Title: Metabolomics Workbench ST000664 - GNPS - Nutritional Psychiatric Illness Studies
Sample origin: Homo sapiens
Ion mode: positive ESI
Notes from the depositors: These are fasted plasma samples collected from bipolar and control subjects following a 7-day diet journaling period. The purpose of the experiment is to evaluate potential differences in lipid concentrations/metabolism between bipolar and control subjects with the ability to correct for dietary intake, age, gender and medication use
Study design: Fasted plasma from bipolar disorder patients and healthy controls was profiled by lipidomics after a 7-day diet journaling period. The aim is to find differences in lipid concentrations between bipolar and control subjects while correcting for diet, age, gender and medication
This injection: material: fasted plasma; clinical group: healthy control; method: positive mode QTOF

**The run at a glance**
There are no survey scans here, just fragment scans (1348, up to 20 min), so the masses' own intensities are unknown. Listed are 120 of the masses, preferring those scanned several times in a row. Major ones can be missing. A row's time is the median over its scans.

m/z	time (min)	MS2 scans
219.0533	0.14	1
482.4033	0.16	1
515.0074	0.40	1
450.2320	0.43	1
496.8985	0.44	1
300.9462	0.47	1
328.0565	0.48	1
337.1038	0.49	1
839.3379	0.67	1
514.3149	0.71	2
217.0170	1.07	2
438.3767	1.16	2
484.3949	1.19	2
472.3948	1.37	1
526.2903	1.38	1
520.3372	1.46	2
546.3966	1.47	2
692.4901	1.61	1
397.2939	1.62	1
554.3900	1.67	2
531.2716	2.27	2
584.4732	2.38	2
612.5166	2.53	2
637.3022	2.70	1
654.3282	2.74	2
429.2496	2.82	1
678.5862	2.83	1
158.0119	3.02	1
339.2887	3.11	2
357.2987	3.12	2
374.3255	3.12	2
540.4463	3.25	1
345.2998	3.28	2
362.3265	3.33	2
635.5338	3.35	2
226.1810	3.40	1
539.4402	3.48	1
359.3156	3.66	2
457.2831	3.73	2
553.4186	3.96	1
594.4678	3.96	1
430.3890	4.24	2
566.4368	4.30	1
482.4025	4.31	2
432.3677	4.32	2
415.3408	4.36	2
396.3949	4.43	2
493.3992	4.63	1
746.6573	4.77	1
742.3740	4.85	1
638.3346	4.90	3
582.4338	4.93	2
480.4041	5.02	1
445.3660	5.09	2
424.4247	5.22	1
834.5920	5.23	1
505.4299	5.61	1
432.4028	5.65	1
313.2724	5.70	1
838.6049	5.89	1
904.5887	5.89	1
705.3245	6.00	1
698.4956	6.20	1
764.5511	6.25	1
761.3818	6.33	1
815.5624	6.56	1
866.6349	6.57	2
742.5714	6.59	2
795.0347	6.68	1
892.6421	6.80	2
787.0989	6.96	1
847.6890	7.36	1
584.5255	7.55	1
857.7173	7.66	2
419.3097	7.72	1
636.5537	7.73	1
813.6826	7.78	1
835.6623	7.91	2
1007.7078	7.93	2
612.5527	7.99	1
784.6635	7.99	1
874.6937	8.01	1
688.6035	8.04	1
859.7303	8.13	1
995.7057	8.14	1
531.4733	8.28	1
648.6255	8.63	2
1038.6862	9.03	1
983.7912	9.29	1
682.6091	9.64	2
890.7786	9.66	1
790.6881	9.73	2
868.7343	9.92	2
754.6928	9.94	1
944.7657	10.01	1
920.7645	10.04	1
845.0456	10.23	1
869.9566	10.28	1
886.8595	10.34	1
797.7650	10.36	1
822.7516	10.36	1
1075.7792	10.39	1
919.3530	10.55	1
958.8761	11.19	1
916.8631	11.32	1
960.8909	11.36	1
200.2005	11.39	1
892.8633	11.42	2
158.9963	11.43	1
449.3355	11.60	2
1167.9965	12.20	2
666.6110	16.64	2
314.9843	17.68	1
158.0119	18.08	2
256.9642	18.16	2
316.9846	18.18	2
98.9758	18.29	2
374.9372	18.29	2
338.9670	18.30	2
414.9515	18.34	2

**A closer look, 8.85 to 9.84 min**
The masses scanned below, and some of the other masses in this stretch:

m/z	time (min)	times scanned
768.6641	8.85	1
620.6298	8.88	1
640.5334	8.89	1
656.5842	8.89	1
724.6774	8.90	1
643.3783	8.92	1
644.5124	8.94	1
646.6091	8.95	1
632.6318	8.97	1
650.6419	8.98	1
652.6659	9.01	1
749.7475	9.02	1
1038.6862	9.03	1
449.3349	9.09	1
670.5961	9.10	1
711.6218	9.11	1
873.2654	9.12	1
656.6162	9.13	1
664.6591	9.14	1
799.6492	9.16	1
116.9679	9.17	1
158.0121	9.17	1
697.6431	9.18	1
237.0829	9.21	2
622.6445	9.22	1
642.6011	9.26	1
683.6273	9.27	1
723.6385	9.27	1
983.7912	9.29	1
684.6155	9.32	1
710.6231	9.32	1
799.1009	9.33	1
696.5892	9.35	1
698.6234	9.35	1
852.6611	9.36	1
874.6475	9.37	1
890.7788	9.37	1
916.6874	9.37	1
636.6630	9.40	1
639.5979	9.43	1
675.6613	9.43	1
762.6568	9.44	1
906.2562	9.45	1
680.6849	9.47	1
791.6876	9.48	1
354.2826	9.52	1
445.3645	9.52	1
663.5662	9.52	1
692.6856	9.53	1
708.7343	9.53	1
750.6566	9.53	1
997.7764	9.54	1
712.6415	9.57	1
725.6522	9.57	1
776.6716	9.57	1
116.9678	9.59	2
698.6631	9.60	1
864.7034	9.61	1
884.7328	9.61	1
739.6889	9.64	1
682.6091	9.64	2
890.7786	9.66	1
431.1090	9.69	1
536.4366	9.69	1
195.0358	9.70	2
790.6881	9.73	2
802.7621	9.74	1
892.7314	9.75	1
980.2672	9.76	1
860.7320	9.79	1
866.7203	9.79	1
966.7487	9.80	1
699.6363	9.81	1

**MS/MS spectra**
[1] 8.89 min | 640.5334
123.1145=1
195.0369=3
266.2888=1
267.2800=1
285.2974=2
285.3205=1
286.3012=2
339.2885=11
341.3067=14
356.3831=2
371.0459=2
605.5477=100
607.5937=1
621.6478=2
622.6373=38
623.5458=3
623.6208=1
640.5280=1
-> Reads as inorganic or metal-containing ion. (p = 0.80)

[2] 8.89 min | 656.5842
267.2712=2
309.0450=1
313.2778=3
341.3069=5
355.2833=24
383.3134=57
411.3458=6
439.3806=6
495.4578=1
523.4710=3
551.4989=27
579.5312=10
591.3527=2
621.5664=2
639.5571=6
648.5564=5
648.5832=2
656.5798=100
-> C39H78NO6+; most likely C39H74O6 as [M+NH4]+. No structure assigned. (p = 0.95). Likely class: Glycerolipids.
Fragment ions: m/z 341.3069 C21H41O3+; m/z 355.2833 C21H39O4+; m/z 383.3134 C23H43O4+; m/z 411.3458 C25H47O4+; m/z 439.3806 C27H51O4+; m/z 523.4710 C33H63O4+ (loss of C6H15NO2); m/z 579.5312 C37H71O4+ (loss of C2H7NO2); m/z 639.5571 C39H75O6+ (loss of NH3); m/z 656.5798 C39H78NO6+ precursor

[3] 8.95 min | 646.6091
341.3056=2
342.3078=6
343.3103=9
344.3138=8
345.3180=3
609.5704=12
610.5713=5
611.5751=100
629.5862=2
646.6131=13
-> Precursor loses H2O + NH3 to 611.5751. Ranked ion formulas (unconfirmed): C42H80NO3+ 0.83. Under C42H80NO3+: fragment formulas: 611.5751 C42H75O2+, 344.3138 C20H42NO3+. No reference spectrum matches.

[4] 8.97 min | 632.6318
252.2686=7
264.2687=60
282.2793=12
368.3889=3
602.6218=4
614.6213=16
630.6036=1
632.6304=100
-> Ion formula C42H82NO2+; adduct and structure open. (p = 1.00). Likely class: Sphingolipids.
Fragment ions: m/z 252.2686 C17H34N+; m/z 264.2687 C18H34N+; m/z 282.2793 C18H36NO+; m/z 368.3889 C24H50NO+; m/z 602.6218 C41H80NO+ (loss of CH2O); m/z 614.6213 C42H80NO+ (loss of H2O); m/z 632.6304 C42H82NO2+ precursor

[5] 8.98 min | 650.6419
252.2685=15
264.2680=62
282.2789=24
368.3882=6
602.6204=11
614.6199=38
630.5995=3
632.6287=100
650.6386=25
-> [M+H]+ of Cer 18:1;O2/24:0, C42H83NO3 (rule-based lipid annotation).
Fragment ions: m/z 252.2685 C17H34N+; m/z 264.2680 C18H34N+; m/z 282.2789 C18H36NO+; m/z 368.3882 C24H50NO+; m/z 602.6204 C41H80NO+ (loss of CH4O2); m/z 614.6199 C42H80NO+ (loss of 2 H2O); m/z 650.6386 C42H84NO3+ precursor

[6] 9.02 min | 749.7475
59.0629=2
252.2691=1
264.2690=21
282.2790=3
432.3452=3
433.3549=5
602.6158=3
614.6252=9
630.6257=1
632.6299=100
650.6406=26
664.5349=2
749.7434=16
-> Lipid Cer 48:2;O2 (C48H93NO3, [M+NH4]+); chains and positions are not fixed. (p = 0.91).
Fragment ions: m/z 264.2690 C18H34N+; m/z 632.6299 C42H82NO2+ (loss of C6H15NO); m/z 650.6406 C42H84NO3+ (loss of C6H13N); m/z 749.7434 C48H97N2O3+ precursor

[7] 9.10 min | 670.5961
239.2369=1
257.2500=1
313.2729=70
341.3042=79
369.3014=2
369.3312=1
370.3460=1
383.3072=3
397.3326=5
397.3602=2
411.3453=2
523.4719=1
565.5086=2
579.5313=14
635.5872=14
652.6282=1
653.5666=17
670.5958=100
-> Tentative composition C40H80NO6+.
Fragment ions: m/z 313.2729 C19H37O3+; m/z 341.3042 C21H41O3+; m/z 397.3326 C24H45O4+; m/z 579.5313 C37H71O4+ (loss of C3H9NO2); m/z 670.5958 C40H80NO6+ precursor

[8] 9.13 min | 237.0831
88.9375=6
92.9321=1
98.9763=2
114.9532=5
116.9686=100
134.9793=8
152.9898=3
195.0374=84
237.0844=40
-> Reads as inorganic or metal-containing ion. (p = 0.93)

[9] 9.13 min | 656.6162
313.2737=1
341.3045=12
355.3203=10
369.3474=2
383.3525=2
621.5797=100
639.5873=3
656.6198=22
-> Tentative composition C40H82NO5+.
Fragment ions: m/z 341.3045 C21H41O3+; m/z 355.3203 C22H43O3+; m/z 621.5797 C40H77O4+ (loss of H2O + NH3); m/z 656.6198 C40H82NO5+ precursor

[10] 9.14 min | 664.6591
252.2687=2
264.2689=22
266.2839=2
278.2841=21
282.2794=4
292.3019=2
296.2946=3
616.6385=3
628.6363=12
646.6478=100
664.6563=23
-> C43H86NO3+; most likely C43H85NO3 as [M+H]+. No structure assigned. (p = 0.99). Likely class: Sphingolipids.
Fragment ions: m/z 264.2689 C18H34N+; m/z 278.2841 C19H36N+; m/z 628.6363 C43H82NO+ (loss of 2 H2O); m/z 646.6478 C43H84NO2+ (loss of H2O); m/z 664.6563 C43H86NO3+ precursor

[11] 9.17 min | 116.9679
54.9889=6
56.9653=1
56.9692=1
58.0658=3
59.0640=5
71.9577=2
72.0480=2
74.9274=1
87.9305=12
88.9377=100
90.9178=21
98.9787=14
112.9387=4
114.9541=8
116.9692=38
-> Reads as inorganic or metal-containing ion. (p = 0.80)

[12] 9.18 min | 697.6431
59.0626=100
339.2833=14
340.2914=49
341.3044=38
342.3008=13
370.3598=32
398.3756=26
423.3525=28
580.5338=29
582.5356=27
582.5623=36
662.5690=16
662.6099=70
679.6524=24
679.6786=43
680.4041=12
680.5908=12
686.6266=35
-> Ion formula C42H85N2O5+; adduct and structure open. This ion alone may not settle the call.

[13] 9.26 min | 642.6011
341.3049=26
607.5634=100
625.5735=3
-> Tentative composition C39H80NO5+.
Fragment ions: m/z 341.3049 C21H41O3+; m/z 607.5634 C39H75O4+ (loss of H2O + NH3)

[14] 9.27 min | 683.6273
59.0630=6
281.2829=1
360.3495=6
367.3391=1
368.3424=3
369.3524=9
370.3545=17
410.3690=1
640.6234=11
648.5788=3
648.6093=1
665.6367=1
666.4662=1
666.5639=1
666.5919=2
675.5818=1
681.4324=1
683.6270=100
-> Ion formula C41H83N2O5+; adduct and structure open. This ion alone may not settle the call. (p = 0.95).
Fragment ions: m/z 281.2829 C19H37O+; m/z 360.3495 C21H46NO3+; m/z 369.3524 C27H45+; m/z 640.6234 C40H82NO4+ (loss of HNCO); m/z 683.6270 C41H83N2O5+ precursor

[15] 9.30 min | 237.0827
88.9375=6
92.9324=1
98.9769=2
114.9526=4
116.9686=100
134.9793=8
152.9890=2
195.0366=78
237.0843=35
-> Reads as inorganic or metal-containing ion. (p = 0.93)

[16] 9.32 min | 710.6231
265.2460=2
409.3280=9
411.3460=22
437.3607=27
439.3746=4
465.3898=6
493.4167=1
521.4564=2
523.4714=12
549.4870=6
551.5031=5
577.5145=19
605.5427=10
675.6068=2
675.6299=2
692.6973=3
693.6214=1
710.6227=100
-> Level 4: C43H84NO6+.
Fragment ions: m/z 411.3460 C25H47O4+; m/z 437.3607 C27H49O4+; m/z 521.4564 C33H61O4+ (loss of C10H23NO2); m/z 523.4714 C33H63O4+ (loss of C10H21NO2); m/z 549.4870 C35H65O4+ (loss of C8H19NO2); m/z 551.5031 C35H67O4+ (loss of C8H17NO2); m/z 605.5427 C38H71NO4+•; m/z 710.6227 C43H84NO6+ precursor

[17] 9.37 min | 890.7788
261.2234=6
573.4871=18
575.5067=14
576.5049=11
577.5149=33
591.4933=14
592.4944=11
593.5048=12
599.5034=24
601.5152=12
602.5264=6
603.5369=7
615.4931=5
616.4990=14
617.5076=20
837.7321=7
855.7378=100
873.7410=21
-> Ion formula C55H104NO7+; adduct and structure open.

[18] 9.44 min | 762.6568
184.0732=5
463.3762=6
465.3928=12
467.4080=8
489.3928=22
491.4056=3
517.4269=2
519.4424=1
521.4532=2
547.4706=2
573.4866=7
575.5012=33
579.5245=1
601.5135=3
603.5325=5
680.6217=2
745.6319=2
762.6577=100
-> [M+NH4]+ of TG 44:3, C47H84O6 (rule-based lipid annotation). Sum composition; the individual chains are not resolved.
Fragment ions: m/z 463.3762 C29H51O4+; m/z 465.3928 C29H53O4+; m/z 467.4080 C29H55O4+; m/z 489.3928 C31H53O4+; m/z 517.4269 C33H57O4+; m/z 519.4424 C33H59O4+; m/z 521.4532 C33H61O4+; m/z 547.4706 C35H63O4+; m/z 573.4866 C37H65O4+ (loss of C10H23NO2); m/z 575.5012 C37H67O4+ (loss of C10H21NO2); m/z 603.5325 C39H71O4+ (loss of C8H17NO2); m/z 680.6217 C42H82NO5+ (loss of C5H6O); m/z 745.6319 C47H85O6+ (loss of NH3); m/z 762.6577 C47H88NO6+ precursor

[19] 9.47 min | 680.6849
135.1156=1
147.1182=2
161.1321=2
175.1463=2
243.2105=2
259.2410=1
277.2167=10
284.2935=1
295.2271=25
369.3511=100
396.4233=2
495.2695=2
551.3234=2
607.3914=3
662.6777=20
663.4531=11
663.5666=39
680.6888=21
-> C44H90NO3+; most likely C44H89NO3 as [M+H]+. No structure assigned. (p = 0.98). Likely class: Sphingolipids.
Fragment ions: m/z 369.3511 C27H45+; m/z 662.6777 C44H88NO2+ (loss of H2O); m/z 680.6888 C44H90NO3+ precursor

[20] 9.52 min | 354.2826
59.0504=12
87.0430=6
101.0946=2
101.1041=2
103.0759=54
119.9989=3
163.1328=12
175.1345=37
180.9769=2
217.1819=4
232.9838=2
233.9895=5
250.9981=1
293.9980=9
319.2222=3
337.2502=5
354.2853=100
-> Tentative composition C17H40NO6+. (p = 0.86). Likely class: Organooxygen compounds.
Fragment ions: m/z 87.0430 C4H7O2+; m/z 103.0759 C5H11O2+; m/z 163.1328 C8H19O3+ (loss of C9H21NO3); m/z 175.1345 C12H17N+•; m/z 354.2853 C17H40NO6+ precursor

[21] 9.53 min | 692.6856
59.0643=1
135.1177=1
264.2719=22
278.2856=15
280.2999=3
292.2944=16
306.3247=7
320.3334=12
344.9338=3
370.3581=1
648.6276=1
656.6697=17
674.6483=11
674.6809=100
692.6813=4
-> Precursor loses H2O to 674.6809, 2 H2O to 656.6697. Ranked ion formulas (unconfirmed): C45H90NO3+ 0.48. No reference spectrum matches.

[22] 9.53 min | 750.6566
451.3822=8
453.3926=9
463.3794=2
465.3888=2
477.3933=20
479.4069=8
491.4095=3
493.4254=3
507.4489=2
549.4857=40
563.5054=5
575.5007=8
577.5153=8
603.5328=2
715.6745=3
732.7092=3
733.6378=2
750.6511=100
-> triacylglycerol; TG 43:2; C46H84O6; [M+NH4]+. Only the total of carbons and double bonds is known.
Fragment ions: m/z 453.3926 C28H53O4+; m/z 463.3794 C29H51O4+; m/z 477.3933 C30H53O4+; m/z 479.4069 C30H55O4+; m/z 491.4095 C31H55O4+; m/z 493.4254 C31H57O4+; m/z 549.4857 C35H65O4+; m/z 563.5054 C36H67O4+ (loss of C10H21NO2); m/z 575.5007 C37H67O4+ (loss of C9H21NO2); m/z 577.5153 C37H69O4+ (loss of C9H19NO2); m/z 603.5328 C39H71O4+ (loss of C7H17NO2); m/z 733.6378 C46H85O6+ (loss of NH3)

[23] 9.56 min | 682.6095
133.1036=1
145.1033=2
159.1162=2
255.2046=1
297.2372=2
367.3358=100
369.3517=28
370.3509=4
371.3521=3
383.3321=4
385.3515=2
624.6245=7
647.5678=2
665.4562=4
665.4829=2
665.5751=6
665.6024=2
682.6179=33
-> Probably CE 18:2;O, C45H76O3, as [M+NH4]+. (p = 0.77).
Fragment ions: m/z 367.3358 C27H43+; m/z 369.3517 C27H45+; m/z 682.6179 C45H80NO3+ precursor

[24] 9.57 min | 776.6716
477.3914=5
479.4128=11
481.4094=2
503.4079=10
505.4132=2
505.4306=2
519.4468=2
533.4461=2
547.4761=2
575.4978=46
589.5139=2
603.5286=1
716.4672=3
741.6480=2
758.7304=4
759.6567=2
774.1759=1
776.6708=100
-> Ion formula C48H90NO6+; adduct and structure open. This scan alone may not settle the call.

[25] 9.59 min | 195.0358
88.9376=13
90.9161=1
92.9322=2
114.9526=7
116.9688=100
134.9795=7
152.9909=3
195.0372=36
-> Reads as inorganic or metal-containing ion. (p = 0.80)

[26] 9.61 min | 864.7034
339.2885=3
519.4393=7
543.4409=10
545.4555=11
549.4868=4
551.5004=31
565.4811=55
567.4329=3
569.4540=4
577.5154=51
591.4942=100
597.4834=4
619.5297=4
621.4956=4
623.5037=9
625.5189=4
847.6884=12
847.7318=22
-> Ion formula C55H94NO6+; adduct and structure open. (p = 0.99). Likely class: Glycerolipids.
Fragment ions: m/z 519.4393 C33H59O4+; m/z 543.4409 C35H59O4+; m/z 545.4555 C35H61O4+; m/z 549.4868 C35H65O4+; m/z 551.5004 C35H67O4+; m/z 565.4811 C35H65O5+; m/z 577.5154 C37H69O4+; m/z 623.5037 C41H67O4+

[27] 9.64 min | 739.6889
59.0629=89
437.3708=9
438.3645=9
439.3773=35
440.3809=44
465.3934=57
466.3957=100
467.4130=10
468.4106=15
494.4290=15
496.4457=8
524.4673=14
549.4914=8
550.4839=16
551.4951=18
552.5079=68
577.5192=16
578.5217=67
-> Tentative composition C45H91N2O5+. This ion alone may not settle the call.

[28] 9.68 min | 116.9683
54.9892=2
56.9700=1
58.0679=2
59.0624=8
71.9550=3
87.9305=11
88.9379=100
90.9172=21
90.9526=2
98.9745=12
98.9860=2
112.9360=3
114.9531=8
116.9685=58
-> Reads as inorganic or metal-containing ion. (p = 0.80)

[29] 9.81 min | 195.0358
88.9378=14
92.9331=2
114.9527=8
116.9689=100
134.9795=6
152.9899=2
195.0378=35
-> Reads as inorganic or metal-containing ion. (p = 0.80)

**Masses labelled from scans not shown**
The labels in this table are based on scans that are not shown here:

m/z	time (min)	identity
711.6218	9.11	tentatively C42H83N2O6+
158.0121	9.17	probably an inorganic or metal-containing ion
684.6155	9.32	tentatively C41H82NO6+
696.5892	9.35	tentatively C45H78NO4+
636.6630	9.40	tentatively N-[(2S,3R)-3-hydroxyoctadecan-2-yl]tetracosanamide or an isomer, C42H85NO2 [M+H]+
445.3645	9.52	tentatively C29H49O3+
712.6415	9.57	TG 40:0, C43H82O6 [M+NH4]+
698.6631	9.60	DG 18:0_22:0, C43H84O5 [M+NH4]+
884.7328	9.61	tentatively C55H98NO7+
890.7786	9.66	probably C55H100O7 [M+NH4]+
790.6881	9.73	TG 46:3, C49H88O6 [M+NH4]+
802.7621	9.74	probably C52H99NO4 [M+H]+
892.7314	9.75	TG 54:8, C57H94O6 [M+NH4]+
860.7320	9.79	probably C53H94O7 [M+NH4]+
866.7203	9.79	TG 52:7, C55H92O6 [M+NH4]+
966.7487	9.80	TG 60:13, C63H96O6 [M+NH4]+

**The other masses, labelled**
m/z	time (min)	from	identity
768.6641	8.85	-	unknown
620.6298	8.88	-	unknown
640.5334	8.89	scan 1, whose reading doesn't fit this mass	unknown
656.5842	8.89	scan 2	probably C39H74O6 [M+NH4]+
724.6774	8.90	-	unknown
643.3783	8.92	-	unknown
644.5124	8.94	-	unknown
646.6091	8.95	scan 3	unknown
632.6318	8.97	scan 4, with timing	probably [M+H-H2O]+ of the molecule that gives 650.6419 (Cer 18:1;O2/24:0)
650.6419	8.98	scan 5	Cer 18:1;O2/24:0, C42H83NO3 [M+H]+
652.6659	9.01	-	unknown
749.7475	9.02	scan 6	Cer 48:2;O2, C48H93NO3 [M+NH4]+
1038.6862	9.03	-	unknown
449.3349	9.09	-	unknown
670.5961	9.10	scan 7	tentatively C40H80NO6+
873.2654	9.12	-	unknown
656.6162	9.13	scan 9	tentatively C40H82NO5+
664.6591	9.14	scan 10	probably C43H85NO3 [M+H]+
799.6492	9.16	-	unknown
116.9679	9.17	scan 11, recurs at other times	probably an inorganic or metal-containing ion (perhaps background, or a peak's tail)
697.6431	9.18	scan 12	probably C42H85N2O5+
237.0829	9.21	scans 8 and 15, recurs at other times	probably an inorganic or metal-containing ion (perhaps background, or a peak's tail)
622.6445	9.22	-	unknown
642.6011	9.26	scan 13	tentatively C39H80NO5+
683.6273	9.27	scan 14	probably C41H83N2O5+
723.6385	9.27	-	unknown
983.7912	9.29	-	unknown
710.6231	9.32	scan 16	C43H84NO6+
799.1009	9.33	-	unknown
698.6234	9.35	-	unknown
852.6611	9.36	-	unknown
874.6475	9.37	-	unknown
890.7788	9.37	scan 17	probably C55H104NO7+
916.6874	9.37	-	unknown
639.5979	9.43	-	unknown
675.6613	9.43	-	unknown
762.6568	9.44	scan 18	TG 44:3, C47H84O6 [M+NH4]+
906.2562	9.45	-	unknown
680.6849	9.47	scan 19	probably C44H89NO3 [M+H]+
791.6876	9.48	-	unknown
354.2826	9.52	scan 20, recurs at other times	tentatively C17H40NO6+ (perhaps background, or a peak's tail)
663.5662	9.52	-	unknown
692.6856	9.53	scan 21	unknown
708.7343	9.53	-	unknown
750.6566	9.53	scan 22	TG 43:2, C46H84O6 [M+NH4]+
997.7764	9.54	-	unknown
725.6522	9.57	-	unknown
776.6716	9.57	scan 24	probably C48H90NO6+
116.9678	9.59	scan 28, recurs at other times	probably an inorganic or metal-containing ion (perhaps background, or a peak's tail)
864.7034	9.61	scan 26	C55H94NO6+
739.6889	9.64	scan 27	tentatively C45H91N2O5+
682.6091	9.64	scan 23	likely CE 18:2;O, C45H76O3 [M+NH4]+
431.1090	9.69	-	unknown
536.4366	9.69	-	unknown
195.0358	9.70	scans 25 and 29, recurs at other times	probably an inorganic or metal-containing ion (perhaps background, or a peak's tail)
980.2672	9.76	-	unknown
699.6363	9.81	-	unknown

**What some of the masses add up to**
- At 8.98 min, 2 masses probably come from one molecule, Cer 18:1;O2/24:0 (C42H83NO3): 650.6419 [M+H]+ and 632.6318 [M+H-H2O]+.